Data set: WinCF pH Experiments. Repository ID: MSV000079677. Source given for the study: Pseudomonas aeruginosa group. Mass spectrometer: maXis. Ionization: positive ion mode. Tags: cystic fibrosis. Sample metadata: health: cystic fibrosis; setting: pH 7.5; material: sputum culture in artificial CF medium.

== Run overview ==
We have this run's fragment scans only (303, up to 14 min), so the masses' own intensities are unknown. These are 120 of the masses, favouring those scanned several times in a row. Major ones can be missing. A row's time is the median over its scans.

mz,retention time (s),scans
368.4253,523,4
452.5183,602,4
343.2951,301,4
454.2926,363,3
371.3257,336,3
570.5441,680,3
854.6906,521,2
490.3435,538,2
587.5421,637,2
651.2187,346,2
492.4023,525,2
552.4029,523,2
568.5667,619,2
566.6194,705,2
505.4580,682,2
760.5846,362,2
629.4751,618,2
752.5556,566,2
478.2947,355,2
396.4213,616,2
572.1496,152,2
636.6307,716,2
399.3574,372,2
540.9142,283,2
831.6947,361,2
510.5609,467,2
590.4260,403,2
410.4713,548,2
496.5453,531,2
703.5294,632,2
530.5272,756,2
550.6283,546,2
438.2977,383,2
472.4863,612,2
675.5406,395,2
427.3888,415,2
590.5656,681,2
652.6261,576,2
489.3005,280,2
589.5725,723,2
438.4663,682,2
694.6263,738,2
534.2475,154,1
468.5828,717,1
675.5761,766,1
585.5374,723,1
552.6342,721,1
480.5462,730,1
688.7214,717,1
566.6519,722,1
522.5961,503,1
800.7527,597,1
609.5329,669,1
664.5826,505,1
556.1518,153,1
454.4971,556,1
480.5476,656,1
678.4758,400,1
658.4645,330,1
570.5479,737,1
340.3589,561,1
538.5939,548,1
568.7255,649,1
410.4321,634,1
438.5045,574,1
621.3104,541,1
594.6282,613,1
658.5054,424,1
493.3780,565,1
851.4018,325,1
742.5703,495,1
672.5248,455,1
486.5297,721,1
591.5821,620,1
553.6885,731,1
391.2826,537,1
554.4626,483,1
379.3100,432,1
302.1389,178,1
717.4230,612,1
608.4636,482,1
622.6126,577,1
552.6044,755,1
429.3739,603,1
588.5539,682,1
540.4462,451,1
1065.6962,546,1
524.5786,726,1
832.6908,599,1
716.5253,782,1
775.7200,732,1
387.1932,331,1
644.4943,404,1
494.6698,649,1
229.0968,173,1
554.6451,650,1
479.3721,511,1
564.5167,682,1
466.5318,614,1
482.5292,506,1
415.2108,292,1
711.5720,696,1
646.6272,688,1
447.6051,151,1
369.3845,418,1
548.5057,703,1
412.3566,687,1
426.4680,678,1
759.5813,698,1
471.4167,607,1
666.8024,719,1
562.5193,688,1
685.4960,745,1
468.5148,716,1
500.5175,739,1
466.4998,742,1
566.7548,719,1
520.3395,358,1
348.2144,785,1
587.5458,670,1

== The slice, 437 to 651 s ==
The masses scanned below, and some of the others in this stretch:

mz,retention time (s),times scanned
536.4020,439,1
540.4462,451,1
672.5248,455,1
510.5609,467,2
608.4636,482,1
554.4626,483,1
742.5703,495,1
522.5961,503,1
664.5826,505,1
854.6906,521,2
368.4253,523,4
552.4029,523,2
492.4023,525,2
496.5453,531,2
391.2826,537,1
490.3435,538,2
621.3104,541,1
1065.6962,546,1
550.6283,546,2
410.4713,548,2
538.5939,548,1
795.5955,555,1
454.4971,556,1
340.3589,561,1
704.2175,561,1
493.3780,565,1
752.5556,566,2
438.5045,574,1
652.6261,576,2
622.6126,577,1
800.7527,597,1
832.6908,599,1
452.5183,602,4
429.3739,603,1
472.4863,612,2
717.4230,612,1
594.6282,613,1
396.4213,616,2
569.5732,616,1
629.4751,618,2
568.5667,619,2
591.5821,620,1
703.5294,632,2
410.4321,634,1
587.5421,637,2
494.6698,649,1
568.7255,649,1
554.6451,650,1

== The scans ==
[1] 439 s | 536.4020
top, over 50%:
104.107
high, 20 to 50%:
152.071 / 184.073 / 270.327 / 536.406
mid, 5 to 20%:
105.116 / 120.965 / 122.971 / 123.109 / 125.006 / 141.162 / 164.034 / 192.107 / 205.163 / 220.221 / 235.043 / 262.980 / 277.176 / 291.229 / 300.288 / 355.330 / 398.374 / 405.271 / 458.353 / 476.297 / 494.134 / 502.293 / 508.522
Precursor loses C6H6 to 458.353. Small ions: 104.107 C5H14NO+.

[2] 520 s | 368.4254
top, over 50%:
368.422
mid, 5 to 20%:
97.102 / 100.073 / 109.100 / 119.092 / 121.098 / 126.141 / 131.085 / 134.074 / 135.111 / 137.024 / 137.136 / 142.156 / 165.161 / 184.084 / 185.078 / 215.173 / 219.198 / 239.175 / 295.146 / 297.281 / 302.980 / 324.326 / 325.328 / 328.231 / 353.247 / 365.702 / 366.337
Tentative composition C25H54N+.

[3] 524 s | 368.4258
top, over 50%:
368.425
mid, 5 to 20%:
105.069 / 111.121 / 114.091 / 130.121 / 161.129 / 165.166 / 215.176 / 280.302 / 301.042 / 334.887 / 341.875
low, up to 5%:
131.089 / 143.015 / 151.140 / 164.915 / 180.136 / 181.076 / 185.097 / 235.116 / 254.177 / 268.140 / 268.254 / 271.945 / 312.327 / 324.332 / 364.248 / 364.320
Tentative composition C25H54N+.

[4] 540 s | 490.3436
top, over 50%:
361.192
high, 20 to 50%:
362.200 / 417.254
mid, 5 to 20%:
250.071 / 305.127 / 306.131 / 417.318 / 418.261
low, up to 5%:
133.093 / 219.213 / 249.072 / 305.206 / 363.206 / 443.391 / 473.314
Tentative composition C29H49NO3P+. Estimated probability 0.52.
Assigned peaks: 361.192 = C21H30O3P+ | 362.200 = C21H31O3P+• | 417.254 = C25H38O3P+ (C4H11N lost) | 473.314 = C29H46O3P+ (NH3 lost)
Chance of each structure for C29H45O3P [M+NH4]+: CC(C)(C)c1ccc(OP(C)(=O)Oc2ccc(C(C)(C)C)cc2C(C)(C)C)c(C(C)(C)C)c1 0.24 | bis(2,4-ditert-butylphenyl) methyl phosphite, COP(Oc1ccc(C(C)(C)C)cc1C(C)(C)C)Oc1ccc(C(C)(C)C)cc1C(C)(C)C 0.07 | not listed 0.69

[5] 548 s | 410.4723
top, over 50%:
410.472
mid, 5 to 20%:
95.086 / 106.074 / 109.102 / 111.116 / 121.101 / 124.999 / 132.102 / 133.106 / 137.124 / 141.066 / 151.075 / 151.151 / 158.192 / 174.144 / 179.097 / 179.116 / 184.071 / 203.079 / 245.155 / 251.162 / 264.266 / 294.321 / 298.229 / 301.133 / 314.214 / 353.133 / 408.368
Small ions: 141.066 C6H9N2O2+, 121.101 C9H13+, 109.102 C8H13+, 95.086 C7H11+.

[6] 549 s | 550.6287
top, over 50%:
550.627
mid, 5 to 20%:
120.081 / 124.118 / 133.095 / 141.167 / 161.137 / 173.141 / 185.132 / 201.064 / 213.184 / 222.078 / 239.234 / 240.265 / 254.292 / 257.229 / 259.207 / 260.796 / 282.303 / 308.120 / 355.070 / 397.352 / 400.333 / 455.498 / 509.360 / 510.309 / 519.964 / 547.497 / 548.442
Tentative composition C38H80N+.

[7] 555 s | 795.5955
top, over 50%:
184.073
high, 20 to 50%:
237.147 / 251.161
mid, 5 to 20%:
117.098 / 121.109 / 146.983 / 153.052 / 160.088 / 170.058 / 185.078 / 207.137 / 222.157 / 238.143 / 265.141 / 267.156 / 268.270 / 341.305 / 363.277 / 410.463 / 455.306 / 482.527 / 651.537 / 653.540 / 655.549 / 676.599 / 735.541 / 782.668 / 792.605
Tentative composition C45H84N2O7P+. Another ion of the same compound would help confirm this. Estimated probability 0.51.
Assigned peaks: 146.983 = C4H4O4P+ | 170.058 = C4H13NO4P+ | 184.073 = C5H15NO4P+ | 207.137 = C13H19O2+ | 237.147 = C14H21O3+ | 238.143 = C13H20NO3+ | 341.305 = C21H41O3+ | 482.527 = C32H68NO+ | 735.541 = C42H76N2O6P+ (C3H8O lost)

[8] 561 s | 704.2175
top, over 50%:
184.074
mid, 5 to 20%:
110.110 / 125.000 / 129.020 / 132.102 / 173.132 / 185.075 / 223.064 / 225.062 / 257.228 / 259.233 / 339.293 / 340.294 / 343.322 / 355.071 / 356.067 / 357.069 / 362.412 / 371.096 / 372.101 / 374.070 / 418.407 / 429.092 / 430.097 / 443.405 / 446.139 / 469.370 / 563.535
Small ions: 173.132 C13H17+, 132.102 C6H14NO2+.

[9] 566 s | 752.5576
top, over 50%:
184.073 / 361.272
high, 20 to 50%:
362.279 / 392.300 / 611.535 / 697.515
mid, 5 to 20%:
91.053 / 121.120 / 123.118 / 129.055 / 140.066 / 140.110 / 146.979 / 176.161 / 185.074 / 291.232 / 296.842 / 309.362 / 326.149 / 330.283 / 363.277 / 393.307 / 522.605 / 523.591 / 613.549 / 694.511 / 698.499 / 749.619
Tentative composition C43H79NO7P+. Estimated probability 0.87. Class: Glycerophospholipids.
Assigned peaks: 91.053 = C7H7+ | 123.118 = C9H15+ | 129.055 = C6H9O3+ | 184.073 = C5H15NO4P+ | 291.232 = C19H31O2+ | 361.272 = C23H37O3+ | 362.279 = C19H41NO3P+ | 611.535 = C41H71O3+ | 697.515 = C40H74O7P+ (C3H5N lost) | 698.499 = C43H71O5P+•

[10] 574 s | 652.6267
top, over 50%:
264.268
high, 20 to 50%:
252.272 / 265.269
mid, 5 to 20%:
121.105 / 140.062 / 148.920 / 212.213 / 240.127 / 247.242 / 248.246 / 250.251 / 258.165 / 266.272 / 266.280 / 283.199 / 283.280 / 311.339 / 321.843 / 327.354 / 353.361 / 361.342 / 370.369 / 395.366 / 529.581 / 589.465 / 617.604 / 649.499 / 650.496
A weak lead: Cer 41:1;O3, C41H81NO4, [M+H]+. Much of the strong signal is not assigned to this ion.

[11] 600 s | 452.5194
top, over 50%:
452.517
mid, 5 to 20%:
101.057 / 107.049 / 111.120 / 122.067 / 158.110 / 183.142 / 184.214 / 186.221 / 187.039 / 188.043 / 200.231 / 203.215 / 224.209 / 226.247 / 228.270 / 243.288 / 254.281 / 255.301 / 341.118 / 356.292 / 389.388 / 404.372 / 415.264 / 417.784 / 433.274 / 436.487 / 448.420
Tentative composition C31H66N+. This scan alone may not settle the call.

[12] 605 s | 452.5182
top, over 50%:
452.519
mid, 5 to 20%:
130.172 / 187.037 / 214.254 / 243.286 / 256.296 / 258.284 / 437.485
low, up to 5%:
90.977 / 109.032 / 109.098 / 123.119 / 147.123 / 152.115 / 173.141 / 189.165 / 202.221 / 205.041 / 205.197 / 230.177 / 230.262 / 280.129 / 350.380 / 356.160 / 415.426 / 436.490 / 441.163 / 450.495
Tentative composition C31H66N+. This scan alone may not settle the call.

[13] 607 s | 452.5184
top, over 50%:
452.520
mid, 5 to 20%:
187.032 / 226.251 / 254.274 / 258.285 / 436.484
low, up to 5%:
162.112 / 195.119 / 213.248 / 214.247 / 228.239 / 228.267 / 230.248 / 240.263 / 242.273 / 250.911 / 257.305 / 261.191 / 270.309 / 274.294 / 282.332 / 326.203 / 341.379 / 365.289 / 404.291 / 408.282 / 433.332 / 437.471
Tentative composition C31H66N+.

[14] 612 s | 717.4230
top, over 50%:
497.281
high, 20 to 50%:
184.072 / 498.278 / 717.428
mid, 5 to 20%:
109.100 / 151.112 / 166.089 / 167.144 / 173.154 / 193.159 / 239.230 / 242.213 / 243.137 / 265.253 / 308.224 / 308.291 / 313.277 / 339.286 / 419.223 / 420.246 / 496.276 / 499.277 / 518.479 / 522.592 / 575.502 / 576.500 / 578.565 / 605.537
Small ions: 167.144 C11H19O+, 151.112 C10H15O+.

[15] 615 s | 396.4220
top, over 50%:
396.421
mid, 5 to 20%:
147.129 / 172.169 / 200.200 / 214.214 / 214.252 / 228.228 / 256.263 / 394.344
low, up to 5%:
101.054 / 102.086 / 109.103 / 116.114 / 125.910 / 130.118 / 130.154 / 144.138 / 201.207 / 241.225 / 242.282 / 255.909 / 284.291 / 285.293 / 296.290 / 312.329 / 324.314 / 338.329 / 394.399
Tentative composition C26H54NO+. This scan alone may not settle the call.

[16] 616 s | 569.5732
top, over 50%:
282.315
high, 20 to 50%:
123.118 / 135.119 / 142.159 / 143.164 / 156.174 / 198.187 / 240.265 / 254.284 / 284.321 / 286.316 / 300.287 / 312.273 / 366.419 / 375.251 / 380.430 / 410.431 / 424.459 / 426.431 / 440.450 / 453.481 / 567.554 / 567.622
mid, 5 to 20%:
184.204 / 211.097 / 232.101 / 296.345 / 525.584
Precursor loses CO2 to 525.584. Small ions: 156.174 C10H22N+, 142.159 C9H20N+, 123.118 C9H15+.

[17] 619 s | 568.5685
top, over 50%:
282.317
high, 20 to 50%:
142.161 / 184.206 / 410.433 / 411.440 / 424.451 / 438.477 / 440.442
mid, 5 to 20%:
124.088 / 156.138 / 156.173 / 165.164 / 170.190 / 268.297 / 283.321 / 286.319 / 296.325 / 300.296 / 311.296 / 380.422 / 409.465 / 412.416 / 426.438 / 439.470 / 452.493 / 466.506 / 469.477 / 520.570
Small ions: 170.190 C11H24N+, 165.164 C12H21+.

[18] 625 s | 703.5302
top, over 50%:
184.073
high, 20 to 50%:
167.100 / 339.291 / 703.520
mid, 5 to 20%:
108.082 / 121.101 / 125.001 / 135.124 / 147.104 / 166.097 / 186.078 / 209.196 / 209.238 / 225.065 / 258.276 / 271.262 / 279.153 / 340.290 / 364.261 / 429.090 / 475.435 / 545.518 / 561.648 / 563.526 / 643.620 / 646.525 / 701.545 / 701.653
Small ions: 121.101 C9H13+, 108.082 C7H10N+.

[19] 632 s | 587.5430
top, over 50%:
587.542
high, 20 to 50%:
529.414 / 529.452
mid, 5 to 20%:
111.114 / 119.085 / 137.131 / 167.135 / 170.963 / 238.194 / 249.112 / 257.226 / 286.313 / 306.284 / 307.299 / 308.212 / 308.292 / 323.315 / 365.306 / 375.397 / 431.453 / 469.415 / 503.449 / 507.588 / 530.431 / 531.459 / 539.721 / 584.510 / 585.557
Precursor loses SO3 to 507.588. Small ions: 119.085 C9H11+.

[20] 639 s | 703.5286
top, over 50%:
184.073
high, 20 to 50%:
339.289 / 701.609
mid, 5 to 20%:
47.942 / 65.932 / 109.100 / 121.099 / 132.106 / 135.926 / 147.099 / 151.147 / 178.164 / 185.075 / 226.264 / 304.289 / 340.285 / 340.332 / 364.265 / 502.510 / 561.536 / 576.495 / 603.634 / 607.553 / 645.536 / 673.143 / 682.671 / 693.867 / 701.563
Small ions: 151.147 C11H19+.

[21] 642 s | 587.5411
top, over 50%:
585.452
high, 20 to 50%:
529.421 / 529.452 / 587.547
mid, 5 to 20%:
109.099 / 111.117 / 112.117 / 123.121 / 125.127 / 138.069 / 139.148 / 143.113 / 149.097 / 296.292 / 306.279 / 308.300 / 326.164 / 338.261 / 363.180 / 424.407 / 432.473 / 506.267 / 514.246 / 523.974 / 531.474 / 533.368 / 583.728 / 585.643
Small ions: 139.148 C10H19+, 111.117 C8H15+.

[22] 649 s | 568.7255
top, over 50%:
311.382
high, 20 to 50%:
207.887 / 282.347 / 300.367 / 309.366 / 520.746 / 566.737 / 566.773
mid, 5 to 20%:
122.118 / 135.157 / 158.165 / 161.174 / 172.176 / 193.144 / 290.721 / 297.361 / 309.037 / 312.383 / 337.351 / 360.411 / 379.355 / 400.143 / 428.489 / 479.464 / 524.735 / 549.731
Precursor loses CO2 to 524.735. Small ions: 158.165 C8H20N3+.

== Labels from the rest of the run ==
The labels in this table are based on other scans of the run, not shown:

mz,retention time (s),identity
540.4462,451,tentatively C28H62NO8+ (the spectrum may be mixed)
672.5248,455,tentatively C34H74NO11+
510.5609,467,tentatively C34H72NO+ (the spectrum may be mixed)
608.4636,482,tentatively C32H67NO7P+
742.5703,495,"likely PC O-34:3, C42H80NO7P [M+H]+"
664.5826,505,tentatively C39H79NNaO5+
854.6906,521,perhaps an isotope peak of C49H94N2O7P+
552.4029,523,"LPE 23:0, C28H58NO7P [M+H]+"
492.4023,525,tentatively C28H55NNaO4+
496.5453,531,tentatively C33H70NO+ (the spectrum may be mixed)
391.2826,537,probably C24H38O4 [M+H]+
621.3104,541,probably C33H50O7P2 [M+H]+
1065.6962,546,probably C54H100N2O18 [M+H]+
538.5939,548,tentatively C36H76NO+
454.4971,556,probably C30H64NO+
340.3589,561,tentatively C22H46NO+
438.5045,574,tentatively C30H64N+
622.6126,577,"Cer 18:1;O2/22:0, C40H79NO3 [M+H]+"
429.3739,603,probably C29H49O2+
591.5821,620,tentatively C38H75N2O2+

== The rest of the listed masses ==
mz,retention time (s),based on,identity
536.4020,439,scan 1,unknown
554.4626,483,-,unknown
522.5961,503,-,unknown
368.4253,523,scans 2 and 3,tentatively C25H54N+
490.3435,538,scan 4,tentatively C29H49NO3P+
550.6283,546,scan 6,tentatively C38H80N+
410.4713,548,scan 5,unknown
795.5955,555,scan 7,tentatively C45H84N2O7P+
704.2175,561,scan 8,unknown
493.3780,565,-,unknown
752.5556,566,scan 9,tentatively C43H79NO7P+
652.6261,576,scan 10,"tentatively Cer 41:1;O3, C41H81NO4 [M+H]+ (the spectrum may be mixed)"
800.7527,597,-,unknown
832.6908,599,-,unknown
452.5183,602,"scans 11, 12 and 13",tentatively C31H66N+
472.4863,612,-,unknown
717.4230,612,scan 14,unknown
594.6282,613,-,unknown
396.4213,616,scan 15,tentatively C26H54NO+
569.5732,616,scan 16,unknown
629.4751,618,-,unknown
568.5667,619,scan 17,unknown
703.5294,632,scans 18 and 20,unknown
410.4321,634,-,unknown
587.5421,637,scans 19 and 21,unknown
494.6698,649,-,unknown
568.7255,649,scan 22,unknown
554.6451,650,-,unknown